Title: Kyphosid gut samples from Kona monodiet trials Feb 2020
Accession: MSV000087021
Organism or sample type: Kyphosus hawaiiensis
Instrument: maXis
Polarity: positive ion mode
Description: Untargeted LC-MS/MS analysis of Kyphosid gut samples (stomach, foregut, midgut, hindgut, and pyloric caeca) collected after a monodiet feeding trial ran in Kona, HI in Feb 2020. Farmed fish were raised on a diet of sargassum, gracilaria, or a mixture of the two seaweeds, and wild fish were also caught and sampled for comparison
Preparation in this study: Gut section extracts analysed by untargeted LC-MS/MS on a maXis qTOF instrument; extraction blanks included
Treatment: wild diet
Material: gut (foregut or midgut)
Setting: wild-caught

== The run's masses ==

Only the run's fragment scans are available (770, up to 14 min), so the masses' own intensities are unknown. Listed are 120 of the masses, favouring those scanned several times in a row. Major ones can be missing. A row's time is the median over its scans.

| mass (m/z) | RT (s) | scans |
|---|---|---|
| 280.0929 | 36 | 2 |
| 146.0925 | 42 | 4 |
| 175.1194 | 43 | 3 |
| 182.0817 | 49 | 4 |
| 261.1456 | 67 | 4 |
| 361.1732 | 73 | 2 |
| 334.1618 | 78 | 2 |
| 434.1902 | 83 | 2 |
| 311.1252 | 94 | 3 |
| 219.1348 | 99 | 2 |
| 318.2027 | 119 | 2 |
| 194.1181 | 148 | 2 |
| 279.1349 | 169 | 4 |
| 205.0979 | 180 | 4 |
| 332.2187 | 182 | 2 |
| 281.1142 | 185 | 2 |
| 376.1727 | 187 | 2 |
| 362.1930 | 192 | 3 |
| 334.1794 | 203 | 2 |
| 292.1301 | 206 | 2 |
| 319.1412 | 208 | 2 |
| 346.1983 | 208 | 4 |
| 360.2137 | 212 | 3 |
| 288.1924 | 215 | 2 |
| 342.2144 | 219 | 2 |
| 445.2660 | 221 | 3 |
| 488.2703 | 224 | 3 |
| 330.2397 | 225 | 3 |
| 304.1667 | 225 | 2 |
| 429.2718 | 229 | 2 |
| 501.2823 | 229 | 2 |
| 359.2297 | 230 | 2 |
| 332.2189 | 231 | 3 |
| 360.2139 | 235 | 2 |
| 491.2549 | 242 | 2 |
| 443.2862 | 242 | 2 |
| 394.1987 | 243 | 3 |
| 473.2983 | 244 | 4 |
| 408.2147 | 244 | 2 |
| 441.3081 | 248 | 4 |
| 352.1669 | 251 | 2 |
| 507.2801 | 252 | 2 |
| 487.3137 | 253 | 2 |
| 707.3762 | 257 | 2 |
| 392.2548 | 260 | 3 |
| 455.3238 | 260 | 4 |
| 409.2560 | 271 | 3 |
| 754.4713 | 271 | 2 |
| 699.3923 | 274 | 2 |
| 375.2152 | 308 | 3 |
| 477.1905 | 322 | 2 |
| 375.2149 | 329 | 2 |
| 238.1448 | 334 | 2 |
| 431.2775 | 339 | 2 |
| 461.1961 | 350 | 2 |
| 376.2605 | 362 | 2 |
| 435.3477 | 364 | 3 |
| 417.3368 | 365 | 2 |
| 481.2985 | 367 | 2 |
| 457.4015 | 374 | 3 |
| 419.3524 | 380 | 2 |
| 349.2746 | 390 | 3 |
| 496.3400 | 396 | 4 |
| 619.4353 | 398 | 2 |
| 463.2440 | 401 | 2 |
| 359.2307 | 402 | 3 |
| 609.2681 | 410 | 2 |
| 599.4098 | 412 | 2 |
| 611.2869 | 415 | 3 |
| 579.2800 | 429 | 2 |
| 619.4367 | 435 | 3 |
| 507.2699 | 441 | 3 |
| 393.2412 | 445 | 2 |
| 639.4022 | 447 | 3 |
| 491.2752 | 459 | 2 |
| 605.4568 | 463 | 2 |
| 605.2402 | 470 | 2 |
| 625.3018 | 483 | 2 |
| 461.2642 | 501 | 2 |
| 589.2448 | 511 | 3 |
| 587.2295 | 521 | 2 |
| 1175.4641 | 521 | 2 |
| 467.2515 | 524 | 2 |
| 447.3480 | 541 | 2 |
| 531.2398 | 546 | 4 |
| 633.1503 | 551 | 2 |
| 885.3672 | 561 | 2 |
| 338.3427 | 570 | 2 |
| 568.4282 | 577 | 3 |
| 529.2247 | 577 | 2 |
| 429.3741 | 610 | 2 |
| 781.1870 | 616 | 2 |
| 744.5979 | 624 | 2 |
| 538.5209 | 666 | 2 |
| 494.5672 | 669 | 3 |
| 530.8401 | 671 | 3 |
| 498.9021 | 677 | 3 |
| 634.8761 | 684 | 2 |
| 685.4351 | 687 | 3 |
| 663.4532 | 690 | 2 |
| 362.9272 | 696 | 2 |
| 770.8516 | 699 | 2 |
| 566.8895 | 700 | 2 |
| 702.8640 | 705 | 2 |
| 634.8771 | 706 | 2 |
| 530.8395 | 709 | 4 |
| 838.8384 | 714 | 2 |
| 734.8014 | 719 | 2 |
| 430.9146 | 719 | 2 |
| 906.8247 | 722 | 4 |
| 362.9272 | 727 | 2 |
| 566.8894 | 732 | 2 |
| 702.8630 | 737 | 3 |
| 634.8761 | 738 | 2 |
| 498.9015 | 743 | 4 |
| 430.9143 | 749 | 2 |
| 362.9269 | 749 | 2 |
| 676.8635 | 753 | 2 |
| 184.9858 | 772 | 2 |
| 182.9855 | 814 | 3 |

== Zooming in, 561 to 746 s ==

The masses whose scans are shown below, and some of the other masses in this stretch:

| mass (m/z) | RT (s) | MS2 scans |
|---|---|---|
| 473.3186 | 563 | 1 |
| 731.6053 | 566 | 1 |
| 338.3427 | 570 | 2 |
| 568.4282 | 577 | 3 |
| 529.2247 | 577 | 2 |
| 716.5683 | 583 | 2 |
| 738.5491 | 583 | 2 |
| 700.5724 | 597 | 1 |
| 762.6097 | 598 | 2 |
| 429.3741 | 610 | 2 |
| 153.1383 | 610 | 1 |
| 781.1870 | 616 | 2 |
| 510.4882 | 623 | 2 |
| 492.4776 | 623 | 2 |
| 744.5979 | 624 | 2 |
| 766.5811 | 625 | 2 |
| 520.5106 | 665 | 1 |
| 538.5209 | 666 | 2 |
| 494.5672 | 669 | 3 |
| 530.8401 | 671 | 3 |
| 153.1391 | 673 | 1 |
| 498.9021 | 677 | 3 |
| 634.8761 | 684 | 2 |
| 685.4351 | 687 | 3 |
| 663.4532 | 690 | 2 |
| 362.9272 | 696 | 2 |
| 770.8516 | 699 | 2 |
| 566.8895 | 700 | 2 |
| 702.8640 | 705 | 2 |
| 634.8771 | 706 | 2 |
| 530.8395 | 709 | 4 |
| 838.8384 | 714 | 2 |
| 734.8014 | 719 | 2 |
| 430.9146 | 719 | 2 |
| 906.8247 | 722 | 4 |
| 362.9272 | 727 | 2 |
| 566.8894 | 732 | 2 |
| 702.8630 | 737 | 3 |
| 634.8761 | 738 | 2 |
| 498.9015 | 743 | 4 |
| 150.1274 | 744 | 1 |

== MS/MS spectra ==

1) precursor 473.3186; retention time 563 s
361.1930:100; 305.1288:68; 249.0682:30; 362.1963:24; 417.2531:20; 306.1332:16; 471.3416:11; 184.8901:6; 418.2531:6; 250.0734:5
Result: C29H46O3P+; most likely C29H45O3P as [M+H]+. No structure assigned. Estimated probability 0.94. Likely class: Benzene and substituted derivatives.
Possible structures for C29H45O3P [M+H]+ (probability):
CC(C)(C)c1ccc(OP(C)(=O)Oc2ccc(C(C)(C)C)cc2C(C)(C)C)c(C(C)(C)C)c1 0.25
bis(2,4-ditert-butylphenyl) methyl phosphite, COP(Oc1ccc(C(C)(C)C)cc1C(C)(C)C)Oc1ccc(C(C)(C)C)cc1C(C)(C)C 0.14
Cc1cc(C(C)(C)C)c(OP(O)Oc2ccc(C(C)(C)C)cc2C(C)(C)C)c(C(C)(C)C)c1 0.11
other 0.50

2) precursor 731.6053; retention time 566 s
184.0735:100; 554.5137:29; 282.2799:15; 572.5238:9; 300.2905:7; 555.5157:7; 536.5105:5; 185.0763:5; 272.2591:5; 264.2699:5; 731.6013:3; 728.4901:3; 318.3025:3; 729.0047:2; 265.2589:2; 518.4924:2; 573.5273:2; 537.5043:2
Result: [M+H]+ of SM 36:1;O2, C41H83N2O6P (rule-based lipid annotation).

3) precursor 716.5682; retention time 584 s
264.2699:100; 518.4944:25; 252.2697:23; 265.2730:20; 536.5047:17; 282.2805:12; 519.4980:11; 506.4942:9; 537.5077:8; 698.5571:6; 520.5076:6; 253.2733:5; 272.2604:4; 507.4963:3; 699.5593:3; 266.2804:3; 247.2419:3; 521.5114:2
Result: C40H78NO9+; most likely C40H77NO9 as [M+H]+. No structure assigned. Estimated probability 1.00. Likely class: Sphingolipids.

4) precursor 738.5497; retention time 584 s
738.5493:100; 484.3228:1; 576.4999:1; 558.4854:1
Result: Elutes with scan 3, and together they fit one molecule, C40H77NO9, as [M+H]+ there and [M+Na]+ here. Losses from the precursor: C6H12O6 to 558.4854. Probably HexCer 34:1;O3, C40H77NO9, as [M+Na]+. Estimated probability 0.84.

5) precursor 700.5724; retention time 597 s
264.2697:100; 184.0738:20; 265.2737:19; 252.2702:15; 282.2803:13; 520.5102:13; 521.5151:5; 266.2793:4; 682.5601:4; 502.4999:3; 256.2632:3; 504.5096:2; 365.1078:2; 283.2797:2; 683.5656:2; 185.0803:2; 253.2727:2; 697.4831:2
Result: Fragments are those of a hexosylceramide. Mass fits HexCer 18:1;O2/16:0, C40H77NO8, as [M+H]+. Double-bond positions are not determined.

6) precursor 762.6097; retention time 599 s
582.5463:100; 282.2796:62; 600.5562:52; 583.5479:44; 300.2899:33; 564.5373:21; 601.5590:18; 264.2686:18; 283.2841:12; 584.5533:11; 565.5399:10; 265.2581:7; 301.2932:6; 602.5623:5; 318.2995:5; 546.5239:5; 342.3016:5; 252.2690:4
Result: C42H84NO10+; most likely C42H83NO10 as [M+H]+. No structure assigned. Estimated probability 0.99. Likely class: Sphingolipids.

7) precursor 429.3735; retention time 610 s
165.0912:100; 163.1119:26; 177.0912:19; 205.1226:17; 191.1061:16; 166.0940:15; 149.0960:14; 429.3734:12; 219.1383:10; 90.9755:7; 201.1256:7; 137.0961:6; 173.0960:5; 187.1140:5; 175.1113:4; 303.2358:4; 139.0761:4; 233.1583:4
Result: The ion is C29H49O2+. Estimated probability 0.98. Likely class: Prenol lipids.
Possible structures for C29H48O2 [M+H]+ (probability):
Cc1c(C)c2c(c(C)c1O)CCC(C)(C=CCC(C)CCCC(C)CCCC(C)C)O2 0.26
other 0.74

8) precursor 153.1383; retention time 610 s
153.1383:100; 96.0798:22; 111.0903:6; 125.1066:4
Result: The ion is C9H17N2+. Estimated probability 1.00. Likely class: Azepanes.

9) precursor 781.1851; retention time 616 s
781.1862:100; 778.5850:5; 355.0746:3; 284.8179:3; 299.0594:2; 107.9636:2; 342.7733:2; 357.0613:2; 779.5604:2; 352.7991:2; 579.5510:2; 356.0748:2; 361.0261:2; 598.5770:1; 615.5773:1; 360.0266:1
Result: Reads as siloxane background ion. A better scan would help confirm this. Estimated probability 0.90.

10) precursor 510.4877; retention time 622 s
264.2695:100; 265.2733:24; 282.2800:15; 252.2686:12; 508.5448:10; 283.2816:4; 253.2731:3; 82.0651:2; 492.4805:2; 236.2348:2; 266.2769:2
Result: ceramide; Cer 18:1;O2/14:0; C32H63NO3; [M+H]+.

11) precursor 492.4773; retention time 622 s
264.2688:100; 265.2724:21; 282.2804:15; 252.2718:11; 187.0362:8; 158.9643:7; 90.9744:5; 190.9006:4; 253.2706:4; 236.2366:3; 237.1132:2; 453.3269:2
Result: Elutes with scan 10, and the two masses fit one molecule, C32H63NO3, as [M+H]+ there and [M+H-H2O]+ here. The fragments point to ceramide: Cer 18:1;O2/14:0, C32H63NO3, [M+H-H2O]+.

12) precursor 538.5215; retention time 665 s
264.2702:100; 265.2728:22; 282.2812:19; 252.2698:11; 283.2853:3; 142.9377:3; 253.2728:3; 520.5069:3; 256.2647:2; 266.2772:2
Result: Level 3: Cer 18:1;O2/16:0 | C34H67NO3 | [M+H]+.

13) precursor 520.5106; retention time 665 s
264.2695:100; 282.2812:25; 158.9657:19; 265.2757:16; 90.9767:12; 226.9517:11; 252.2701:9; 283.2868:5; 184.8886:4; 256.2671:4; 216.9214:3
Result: Appears at about the same time as scan 12, and together they fit one molecule, C34H67NO3, as [M+H]+ there and [M+H-H2O]+ here. Level 3: Cer 18:1;O2/16:0 | C34H67NO3 | [M+H-H2O]+.

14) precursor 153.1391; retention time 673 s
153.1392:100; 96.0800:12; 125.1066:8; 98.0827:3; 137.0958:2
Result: The ion is C9H17N2+. Estimated probability 0.99. Likely class: Azepanes.

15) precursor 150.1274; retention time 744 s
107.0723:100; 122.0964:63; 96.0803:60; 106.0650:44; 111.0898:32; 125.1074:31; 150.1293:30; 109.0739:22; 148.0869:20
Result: The ion is C10H16N+. Estimated probability 1.00.

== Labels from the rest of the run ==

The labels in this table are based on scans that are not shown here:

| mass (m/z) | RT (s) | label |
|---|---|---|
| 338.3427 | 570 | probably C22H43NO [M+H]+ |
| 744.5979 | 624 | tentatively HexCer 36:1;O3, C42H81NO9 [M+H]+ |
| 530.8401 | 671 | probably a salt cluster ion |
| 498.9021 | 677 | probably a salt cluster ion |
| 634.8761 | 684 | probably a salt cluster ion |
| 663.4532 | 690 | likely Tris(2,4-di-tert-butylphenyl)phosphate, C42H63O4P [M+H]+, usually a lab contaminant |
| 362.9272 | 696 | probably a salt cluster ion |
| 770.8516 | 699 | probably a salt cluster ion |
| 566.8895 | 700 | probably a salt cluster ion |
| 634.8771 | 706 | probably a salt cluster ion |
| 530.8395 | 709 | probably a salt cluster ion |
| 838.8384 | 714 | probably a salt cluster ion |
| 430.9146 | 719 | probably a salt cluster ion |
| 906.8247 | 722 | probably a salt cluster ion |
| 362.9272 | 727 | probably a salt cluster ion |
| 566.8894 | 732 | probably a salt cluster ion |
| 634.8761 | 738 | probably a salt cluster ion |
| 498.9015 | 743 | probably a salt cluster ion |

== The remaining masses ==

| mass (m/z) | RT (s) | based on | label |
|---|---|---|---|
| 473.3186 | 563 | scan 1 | probably C29H45O3P [M+H]+ |
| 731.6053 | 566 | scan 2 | SM 36:1;O2, C41H83N2O6P [M+H]+ |
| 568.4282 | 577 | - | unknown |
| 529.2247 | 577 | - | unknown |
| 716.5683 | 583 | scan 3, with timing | probably [M+H]+ of the molecule that gives 738.5491 (likely HexCer 34:1;O3) |
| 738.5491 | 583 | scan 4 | likely HexCer 34:1;O3, C40H77NO9 [M+Na]+ |
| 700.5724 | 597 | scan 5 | HexCer 18:1;O2/16:0, C40H77NO8 [M+H]+ |
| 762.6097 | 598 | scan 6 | probably C42H83NO10 [M+H]+ |
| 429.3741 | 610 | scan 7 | C29H49O2+ |
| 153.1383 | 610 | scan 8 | C9H17N2+ |
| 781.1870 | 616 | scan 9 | probably a siloxane background ion |
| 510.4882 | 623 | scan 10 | Cer 18:1;O2/14:0, C32H63NO3 [M+H]+ |
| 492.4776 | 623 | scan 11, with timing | probably [M+H-H2O]+ of the molecule that gives 510.4882 (Cer 18:1;O2/14:0) |
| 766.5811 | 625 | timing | probably [M+Na]+ of the molecule that gives 744.5979 (tentatively HexCer 36:1;O3) |
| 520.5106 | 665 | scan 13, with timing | probably [M+H-H2O]+ of the molecule that gives 538.5209 (Cer 18:1;O2/16:0) |
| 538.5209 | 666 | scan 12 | Cer 18:1;O2/16:0, C34H67NO3 [M+H]+ |
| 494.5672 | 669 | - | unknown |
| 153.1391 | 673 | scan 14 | C9H17N2+ |
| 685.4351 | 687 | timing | probably [M+Na]+ of the molecule that gives 663.4532 (likely Tris(2,4-di-tert-butylphenyl)phosphate), usually a lab contaminant |
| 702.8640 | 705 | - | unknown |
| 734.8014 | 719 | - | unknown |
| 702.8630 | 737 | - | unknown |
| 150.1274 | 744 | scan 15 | C10H16N+ |

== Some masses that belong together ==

- At 583 s, 2 masses probably come from one molecule, likely HexCer 34:1;O3 (C40H77NO9): 738.5491 [M+Na]+ and 716.5683 [M+H]+.
- At 623 s, 2 masses probably come from one molecule, Cer 18:1;O2/14:0 (C32H63NO3): 510.4882 [M+H]+ and 492.4776 [M+H-H2O]+.
- At 624 s, 2 masses probably come from one molecule, tentatively HexCer 36:1;O3 (C42H81NO9): 744.5979 [M+H]+ and 766.5811 [M+Na]+.
- At 666 s, 2 masses probably come from one molecule, Cer 18:1;O2/16:0 (C34H67NO3): 538.5209 [M+H]+ and 520.5106 [M+H-H2O]+.
- At 690 s, 2 masses probably come from one molecule, likely Tris(2,4-di-tert-butylphenyl)phosphate (C42H63O4P), usually a lab contaminant: 663.4532 [M+H]+ and 685.4351 [M+Na]+.